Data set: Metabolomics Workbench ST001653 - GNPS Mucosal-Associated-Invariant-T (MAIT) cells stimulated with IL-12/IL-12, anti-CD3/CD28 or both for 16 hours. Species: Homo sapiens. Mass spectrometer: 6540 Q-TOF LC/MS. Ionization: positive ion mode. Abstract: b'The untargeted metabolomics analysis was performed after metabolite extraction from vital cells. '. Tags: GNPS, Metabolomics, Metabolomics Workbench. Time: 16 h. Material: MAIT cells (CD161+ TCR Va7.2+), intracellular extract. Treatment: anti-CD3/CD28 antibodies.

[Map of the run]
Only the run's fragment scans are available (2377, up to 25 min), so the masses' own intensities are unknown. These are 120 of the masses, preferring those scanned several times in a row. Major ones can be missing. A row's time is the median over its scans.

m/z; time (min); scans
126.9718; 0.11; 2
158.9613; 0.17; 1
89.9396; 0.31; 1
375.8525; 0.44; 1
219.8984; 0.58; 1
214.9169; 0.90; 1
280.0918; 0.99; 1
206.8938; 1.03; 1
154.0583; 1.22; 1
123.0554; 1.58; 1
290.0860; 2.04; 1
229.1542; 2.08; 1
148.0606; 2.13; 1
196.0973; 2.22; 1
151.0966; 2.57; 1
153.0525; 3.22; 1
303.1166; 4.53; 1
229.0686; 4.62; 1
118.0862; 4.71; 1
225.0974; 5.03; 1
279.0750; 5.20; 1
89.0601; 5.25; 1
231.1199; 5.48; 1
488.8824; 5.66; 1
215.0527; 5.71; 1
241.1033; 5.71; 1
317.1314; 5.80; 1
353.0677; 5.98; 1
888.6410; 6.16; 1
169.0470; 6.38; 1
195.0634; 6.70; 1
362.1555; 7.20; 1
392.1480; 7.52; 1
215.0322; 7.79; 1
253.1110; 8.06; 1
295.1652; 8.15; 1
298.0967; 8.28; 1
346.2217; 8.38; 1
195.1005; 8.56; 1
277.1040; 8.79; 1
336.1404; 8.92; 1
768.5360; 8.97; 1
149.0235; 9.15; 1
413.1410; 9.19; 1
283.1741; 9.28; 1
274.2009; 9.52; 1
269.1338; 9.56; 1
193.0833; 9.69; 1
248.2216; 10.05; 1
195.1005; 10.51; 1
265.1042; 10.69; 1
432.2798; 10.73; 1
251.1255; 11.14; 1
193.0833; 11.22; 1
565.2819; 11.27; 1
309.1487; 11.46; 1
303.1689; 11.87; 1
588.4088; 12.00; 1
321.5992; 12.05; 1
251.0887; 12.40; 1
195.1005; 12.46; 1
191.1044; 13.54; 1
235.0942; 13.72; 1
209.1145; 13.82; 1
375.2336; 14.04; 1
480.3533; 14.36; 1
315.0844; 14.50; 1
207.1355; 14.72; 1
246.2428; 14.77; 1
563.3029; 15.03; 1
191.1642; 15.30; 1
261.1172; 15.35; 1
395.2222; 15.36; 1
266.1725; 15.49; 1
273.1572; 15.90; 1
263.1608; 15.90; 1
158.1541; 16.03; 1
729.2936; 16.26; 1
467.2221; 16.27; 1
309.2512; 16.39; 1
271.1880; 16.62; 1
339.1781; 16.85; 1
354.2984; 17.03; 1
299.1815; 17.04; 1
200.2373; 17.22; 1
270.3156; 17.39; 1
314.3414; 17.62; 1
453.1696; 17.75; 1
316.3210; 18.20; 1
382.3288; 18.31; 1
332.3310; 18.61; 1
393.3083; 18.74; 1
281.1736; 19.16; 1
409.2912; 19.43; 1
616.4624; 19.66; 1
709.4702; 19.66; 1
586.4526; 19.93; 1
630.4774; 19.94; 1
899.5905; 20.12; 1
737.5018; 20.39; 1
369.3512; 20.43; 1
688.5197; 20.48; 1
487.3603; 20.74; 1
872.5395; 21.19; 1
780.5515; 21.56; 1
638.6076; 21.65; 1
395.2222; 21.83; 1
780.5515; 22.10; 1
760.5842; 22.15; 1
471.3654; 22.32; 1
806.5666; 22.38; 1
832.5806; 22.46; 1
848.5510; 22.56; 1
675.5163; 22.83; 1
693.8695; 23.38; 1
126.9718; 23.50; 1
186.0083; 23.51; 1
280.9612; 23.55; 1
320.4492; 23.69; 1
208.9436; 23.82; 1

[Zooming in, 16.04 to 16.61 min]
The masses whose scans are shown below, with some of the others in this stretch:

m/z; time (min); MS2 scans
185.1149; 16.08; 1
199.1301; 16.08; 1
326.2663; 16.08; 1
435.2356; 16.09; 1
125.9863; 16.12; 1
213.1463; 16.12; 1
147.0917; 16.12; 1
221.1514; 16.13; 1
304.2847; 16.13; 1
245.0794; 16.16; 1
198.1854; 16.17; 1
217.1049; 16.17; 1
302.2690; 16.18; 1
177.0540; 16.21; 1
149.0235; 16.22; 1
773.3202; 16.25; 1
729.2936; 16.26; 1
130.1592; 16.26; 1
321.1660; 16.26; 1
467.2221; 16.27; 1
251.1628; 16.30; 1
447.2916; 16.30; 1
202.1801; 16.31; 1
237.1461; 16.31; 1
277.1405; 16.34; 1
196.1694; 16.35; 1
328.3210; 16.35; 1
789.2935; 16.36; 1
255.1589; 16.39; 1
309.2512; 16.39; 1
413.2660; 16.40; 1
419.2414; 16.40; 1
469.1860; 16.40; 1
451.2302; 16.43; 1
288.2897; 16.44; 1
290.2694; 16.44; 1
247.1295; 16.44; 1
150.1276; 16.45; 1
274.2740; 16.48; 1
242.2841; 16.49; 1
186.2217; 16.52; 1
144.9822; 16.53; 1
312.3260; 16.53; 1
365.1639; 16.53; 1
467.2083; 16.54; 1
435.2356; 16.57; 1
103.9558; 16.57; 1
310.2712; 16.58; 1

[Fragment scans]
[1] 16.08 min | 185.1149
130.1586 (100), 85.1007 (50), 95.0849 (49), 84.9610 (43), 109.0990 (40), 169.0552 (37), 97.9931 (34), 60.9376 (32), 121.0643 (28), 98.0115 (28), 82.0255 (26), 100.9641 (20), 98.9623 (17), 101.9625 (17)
Low-mass fragments fit 95.0849 C7H11+, 85.1007 C6H13+. Formula: undetermined. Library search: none.

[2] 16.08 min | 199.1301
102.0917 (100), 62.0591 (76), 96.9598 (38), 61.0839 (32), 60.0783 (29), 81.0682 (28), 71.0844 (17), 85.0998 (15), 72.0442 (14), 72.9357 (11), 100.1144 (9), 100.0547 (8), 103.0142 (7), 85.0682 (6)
Low-mass fragments fit 62.0591 C2H8NO+. Formula: undetermined. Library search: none.

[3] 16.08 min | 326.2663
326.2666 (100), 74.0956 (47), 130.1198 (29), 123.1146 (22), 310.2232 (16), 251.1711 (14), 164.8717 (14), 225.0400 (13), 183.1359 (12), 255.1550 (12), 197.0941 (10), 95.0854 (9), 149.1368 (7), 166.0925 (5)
The ion is C17H37NNaO3+. This ion alone may not settle the call.

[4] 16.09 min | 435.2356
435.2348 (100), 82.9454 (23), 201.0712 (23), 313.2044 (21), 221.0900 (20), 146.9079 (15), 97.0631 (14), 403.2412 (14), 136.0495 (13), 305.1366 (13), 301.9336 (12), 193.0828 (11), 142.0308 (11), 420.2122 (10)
Tentative composition C22H36NaO7+. This scan alone may not settle the call.

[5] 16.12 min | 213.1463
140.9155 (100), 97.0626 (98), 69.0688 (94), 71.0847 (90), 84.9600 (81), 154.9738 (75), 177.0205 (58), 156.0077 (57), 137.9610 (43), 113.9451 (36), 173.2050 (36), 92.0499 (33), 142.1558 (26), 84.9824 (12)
Low-mass fragments fit 71.0847 C5H11+. Formula: undetermined. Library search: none.

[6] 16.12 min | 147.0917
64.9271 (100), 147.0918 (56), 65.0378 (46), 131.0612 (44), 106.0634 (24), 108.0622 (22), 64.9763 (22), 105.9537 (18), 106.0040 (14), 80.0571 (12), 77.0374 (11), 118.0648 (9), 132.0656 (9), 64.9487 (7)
Likely formula C9H10N2 ([M+H]+, ion C9H11N2+). Some main peaks are unassigned, so the spectrum may be mixed.

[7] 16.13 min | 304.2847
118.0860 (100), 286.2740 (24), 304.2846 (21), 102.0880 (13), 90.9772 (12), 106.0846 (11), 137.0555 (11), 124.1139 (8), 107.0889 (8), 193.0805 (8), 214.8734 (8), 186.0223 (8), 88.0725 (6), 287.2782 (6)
Likely formula C17H37NO3 ([M+H]+, ion C17H38NO3+). Confidence 0.72.
Fragment ions: 304.2846 precursor | 286.2740 C17H36NO2+ (loss of H2O) | 118.0860 C5H12NO2+

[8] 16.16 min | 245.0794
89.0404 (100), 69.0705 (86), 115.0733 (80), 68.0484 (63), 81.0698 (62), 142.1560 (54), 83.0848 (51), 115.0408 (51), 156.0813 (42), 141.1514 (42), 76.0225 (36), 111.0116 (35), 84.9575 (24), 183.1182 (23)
Low-mass fragments fit 83.0848 C6H11+, 81.0698 C6H9+, 69.0705 C5H9+. Formula: undetermined. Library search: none.

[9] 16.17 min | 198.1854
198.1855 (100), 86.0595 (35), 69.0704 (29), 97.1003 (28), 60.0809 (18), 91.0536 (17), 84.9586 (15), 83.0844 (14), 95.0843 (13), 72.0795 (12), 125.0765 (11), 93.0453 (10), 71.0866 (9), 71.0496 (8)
Likely formula C12H23NO ([M+H]+, ion C12H24NO+). Confidence 0.81.
Possible structures for C12H23NO [M+H]+ (probability): Azacyclotridecan-2-one, O=C1CCCCCCCCCCCN1 0.34 | N-Octyl-2-pyrrolidone, CCCCCCCCN1CCCC1=O 0.05 | something else 0.61
Fragment ions: 198.1855 precursor | 97.1003 C7H13+ | 91.0536 C7H7+ | 86.0595 C4H8NO+ | 71.0496 C4H7O+ | 69.0704 C5H9+ | 60.0809 C3H10N+

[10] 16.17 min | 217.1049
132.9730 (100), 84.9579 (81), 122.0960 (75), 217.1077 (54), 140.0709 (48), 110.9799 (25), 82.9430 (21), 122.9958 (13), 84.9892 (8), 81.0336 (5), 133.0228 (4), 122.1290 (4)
Low-mass fragments fit 140.0709 C7H10NO2+, 122.0960 C8H12N+. Formula: undetermined. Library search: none.

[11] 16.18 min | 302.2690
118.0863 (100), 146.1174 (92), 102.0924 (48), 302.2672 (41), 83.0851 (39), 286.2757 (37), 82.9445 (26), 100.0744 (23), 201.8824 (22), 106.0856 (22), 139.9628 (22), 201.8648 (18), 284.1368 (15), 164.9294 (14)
The ion is C17H36NO3+. Confidence 0.90.
Fragment ions: 302.2672 precursor | 146.1174 C7H16NO2+ | 118.0863 C5H12NO2+ | 106.0856 C4H12NO2+ | 83.0851 C6H11+

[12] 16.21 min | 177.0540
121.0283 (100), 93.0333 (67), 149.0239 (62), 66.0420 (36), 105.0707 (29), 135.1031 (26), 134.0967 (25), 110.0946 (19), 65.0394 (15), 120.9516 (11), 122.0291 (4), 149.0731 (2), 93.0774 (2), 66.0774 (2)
Likely formula C10H8O3 ([M+H]+, ion C10H9O3+). Confidence 0.94.
Fragment ions: 149.0239 C8H5O3+ (loss of C2H4) | 121.0283 C7H5O2+ (loss of C3H4O) | 105.0707 C8H9+ (loss of C2O3) | 93.0333 C6H5O+ (loss of C4H4O2) | 65.0394 C5H5+

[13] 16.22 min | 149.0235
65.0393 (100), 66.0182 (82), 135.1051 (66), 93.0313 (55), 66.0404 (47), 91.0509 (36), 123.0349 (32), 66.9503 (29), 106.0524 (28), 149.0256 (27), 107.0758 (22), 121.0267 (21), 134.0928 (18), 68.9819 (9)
The ion is C8H5O3+. Some main peaks are unassigned, so the spectrum may be mixed.

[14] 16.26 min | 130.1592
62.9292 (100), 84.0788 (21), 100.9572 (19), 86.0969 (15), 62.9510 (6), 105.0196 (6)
Tentative composition C8H20N+. Some main peaks are unassigned, so the spectrum may be mixed.

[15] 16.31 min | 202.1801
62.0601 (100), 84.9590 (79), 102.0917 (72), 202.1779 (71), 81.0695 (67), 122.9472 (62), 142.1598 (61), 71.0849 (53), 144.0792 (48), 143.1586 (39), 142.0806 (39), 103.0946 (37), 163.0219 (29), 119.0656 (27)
Precursor loses C2H4O2 to 142.1598. Low-mass fragments fit 142.1598 C9H20N+, 102.0917 C5H12NO+, 71.0849 C5H11+, 62.0601 C2H8NO+. Formula: undetermined. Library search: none.

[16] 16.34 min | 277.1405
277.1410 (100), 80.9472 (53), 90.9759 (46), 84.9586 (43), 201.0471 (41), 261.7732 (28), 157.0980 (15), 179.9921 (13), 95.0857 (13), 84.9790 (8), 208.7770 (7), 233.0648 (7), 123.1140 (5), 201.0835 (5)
The ion is C14H22NaO4+. This ion alone may not settle the call. Some main peaks are unassigned, so the spectrum may be mixed.

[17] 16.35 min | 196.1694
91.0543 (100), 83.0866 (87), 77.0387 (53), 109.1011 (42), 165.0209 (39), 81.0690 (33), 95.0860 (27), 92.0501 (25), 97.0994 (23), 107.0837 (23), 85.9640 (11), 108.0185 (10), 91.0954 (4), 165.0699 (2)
Likely formula C12H21NO ([M+H]+, ion C12H22NO+). Confidence 0.72.
Fragment ions: 109.1011 C8H13+ (loss of C4H9NO) | 95.0860 C7H11+ | 92.0501 C6H6N+ | 91.0543 C7H7+ | 81.0690 C6H9+ | 77.0387 C6H5+

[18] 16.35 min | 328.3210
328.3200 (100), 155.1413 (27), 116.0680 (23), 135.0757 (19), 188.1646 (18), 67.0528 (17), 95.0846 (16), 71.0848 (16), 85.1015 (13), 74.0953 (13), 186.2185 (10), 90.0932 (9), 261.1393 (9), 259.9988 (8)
Likely formula C20H41NO2 ([M+H]+, ion C20H42NO2+).

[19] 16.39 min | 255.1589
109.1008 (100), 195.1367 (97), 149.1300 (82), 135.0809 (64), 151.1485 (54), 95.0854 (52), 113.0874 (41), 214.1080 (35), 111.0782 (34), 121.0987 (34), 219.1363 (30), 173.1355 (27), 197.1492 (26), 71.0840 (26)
The ion is C14H23O4+.

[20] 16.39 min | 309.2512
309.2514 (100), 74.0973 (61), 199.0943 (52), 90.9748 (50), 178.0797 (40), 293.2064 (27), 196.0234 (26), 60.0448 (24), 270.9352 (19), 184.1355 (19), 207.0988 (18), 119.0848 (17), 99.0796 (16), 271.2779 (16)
Tentative composition C16H34N2NaO2+. This ion alone may not settle the call.

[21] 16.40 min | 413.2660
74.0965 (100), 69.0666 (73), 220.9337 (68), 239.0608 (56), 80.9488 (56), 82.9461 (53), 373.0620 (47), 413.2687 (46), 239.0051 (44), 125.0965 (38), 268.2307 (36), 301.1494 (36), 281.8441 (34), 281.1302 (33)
Low-mass fragments fit 125.0965 C8H13O+, 74.0965 C4H12N+. Formula: undetermined. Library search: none.

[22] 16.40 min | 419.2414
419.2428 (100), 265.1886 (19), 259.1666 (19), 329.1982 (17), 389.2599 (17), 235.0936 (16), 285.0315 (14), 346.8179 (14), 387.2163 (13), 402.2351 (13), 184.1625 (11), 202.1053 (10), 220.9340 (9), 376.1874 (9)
Precursor loses CH4O to 387.2163. Formula: undetermined. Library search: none.

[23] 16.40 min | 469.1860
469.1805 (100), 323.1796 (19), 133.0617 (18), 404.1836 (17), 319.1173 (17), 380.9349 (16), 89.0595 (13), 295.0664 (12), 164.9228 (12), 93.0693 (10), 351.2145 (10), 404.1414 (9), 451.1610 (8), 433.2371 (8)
Tentative composition C24H30NaO8+. This scan alone may not settle the call.

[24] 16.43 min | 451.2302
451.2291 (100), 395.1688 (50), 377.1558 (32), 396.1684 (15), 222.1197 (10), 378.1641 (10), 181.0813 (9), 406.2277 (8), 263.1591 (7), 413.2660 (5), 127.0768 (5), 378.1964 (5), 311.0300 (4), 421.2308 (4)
Tentative composition C22H36NaO8+. This scan alone may not settle the call. Confidence 0.73.
Fragment ions: 451.2291 precursor | 395.1688 C18H28NaO8+ (loss of C4H8) | 378.1641 C18H27NaO7+• | 377.1558 C18H26NaO7+ (loss of C4H10O)

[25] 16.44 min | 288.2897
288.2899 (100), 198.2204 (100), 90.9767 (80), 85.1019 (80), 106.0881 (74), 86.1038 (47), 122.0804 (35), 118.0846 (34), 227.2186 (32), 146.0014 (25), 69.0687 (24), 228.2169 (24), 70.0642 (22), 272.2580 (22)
The ion is C17H38NO2+. Some main peaks are unassigned, so the spectrum may be mixed.

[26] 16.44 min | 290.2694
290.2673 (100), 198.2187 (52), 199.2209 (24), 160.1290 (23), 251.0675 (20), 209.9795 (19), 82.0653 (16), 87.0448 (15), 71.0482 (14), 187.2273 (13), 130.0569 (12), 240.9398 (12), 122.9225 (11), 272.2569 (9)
Tentative composition C16H36NO3+. This scan alone may not settle the call.

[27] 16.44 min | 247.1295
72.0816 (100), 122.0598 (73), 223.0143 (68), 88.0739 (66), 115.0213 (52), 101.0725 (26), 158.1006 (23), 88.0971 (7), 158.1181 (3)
Precursor loses C6H10O4 to 101.0725. Low-mass fragments fit 72.0816 C4H10N+. Formula: undetermined. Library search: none.

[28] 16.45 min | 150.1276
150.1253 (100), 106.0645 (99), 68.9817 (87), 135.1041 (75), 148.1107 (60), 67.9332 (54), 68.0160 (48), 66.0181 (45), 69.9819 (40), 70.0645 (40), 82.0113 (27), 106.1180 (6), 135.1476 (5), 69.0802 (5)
Low-mass fragments fit 106.0645 C7H8N+, 70.0645 C4H8N+. Often a marker: 70.0645 (proline immonium); isomers are possible. Formula: undetermined. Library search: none.

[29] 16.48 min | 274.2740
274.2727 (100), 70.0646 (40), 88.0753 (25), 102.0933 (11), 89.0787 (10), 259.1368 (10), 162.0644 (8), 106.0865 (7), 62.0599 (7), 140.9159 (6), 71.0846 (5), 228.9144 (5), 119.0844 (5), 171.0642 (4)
Tentatively Lauryldiethanolamine, CCCCCCCCCCCCN(CCO)CCO or a related isomer (C16H35NO2, [M+H]+). Confidence 0.65. Likely class: Organonitrogen compounds.
Possible structures (probability): Lauryldiethanolamine, CCCCCCCCCCCCN(CCO)CCO as [M+H]+ 0.43 | Palmitic acid, CCCCCCCCCCCCCCCC(=O)O as [M+NH4]+ 0.11 | something else 0.46
Fragment ions: 274.2727 precursor | 106.0865 C4H12NO2+ | 88.0753 C4H10NO+ | 71.0846 C5H11+ | 70.0646 C4H8N+ | 62.0599 C2H8NO+

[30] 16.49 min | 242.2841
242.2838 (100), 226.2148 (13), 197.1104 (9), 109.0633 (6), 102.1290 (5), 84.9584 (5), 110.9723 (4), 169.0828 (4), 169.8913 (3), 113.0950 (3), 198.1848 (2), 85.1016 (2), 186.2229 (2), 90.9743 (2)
The ion is C16H36N+.

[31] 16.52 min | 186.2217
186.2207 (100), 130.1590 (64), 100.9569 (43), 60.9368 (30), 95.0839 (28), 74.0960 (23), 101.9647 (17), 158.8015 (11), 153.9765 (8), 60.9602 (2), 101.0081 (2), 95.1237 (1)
The ion is C12H28N+.

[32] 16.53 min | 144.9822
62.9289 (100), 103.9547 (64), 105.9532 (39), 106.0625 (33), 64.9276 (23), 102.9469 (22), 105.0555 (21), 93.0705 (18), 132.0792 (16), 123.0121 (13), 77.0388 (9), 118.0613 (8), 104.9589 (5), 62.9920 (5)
Likely inorganic or metal-containing ion. This scan alone may not settle the call. Confidence 0.76.

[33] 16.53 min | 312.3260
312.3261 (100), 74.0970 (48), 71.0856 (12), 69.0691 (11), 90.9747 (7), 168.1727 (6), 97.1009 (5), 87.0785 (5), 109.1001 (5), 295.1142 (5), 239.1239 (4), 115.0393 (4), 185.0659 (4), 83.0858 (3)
Likely formula C20H41NO ([M+H]+, ion C20H42NO+). Confidence 0.89.
Possible structures for C20H41NO [M+H]+ (probability): N,N-diethylhexadecanamide, CCCCCCCCCCCCCCCC(=O)N(CC)CC 0.27 | something else 0.73
Fragment ions: 312.3261 precursor | 97.1009 C7H13+ | 83.0858 C6H11+ | 74.0970 C4H12N+ | 71.0856 C5H11+ | 69.0691 C5H9+

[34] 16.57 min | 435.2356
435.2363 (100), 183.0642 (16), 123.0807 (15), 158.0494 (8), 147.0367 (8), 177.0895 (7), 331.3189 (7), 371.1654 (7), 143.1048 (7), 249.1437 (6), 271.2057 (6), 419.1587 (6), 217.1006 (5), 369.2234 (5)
Tentative composition C22H36NaO7+.

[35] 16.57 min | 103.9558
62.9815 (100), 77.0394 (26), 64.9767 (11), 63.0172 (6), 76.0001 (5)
Likely inorganic or metal-containing ion. Confidence 0.80.

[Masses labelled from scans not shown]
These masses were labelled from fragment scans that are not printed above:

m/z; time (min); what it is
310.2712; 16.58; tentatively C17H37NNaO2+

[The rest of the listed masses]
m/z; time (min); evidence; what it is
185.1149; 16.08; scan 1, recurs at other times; unknown (perhaps background, or a peak's tail)
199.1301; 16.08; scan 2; unknown
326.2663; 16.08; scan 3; probably C17H37NNaO3+
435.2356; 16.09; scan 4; tentatively C22H36NaO7+
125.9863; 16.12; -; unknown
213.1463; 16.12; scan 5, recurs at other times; unknown (perhaps background, or a peak's tail)
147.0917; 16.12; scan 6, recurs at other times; probably C9H10N2 [M+H]+ (the spectrum may be mixed) (perhaps background, or a peak's tail)
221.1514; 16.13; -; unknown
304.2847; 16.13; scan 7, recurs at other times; probably C17H37NO3 [M+H]+ (perhaps background, or a peak's tail)
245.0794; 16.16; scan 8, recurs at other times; unknown (perhaps background, or a peak's tail)
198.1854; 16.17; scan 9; probably C12H23NO [M+H]+
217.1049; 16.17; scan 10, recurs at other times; unknown (perhaps background, or a peak's tail)
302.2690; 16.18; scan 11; C17H36NO3+
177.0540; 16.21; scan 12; probably C10H8O3 [M+H]+
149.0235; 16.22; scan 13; probably C8H5O3+ (the spectrum may be mixed)
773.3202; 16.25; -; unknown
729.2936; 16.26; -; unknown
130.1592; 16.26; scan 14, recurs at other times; tentatively C8H20N+ (the spectrum may be mixed) (perhaps background, or a peak's tail)
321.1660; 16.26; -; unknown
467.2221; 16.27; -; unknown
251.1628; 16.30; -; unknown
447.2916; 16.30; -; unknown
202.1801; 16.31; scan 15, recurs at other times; unknown (perhaps background, or a peak's tail)
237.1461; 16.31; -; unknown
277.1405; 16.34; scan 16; probably C14H22NaO4+ (the spectrum may be mixed)
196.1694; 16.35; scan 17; probably C12H21NO [M+H]+
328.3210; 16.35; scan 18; probably C20H41NO2 [M+H]+
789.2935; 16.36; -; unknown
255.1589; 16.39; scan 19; probably C14H23O4+
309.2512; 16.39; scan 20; tentatively C16H34N2NaO2+
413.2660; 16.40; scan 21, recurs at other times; unknown (perhaps background, or a peak's tail)
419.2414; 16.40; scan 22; unknown
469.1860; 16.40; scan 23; tentatively C24H30NaO8+
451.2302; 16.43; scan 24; tentatively C22H36NaO8+
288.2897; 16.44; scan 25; probably C17H38NO2+ (the spectrum may be mixed)
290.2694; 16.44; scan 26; tentatively C16H36NO3+
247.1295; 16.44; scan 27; unknown
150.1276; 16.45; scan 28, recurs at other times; unknown (perhaps background, or a peak's tail)
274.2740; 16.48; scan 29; tentatively Lauryldiethanolamine or an isomer, C16H35NO2 [M+H]+, usually a lab contaminant
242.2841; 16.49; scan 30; probably C16H36N+
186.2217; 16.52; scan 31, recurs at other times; probably C12H28N+ (perhaps background, or a peak's tail)
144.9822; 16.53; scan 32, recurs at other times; probably an inorganic or metal-containing ion (perhaps background, or a peak's tail)
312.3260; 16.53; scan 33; probably C20H41NO [M+H]+
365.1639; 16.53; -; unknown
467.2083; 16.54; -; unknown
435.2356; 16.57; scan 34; tentatively C22H36NaO7+
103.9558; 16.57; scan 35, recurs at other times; probably an inorganic or metal-containing ion (perhaps background, or a peak's tail)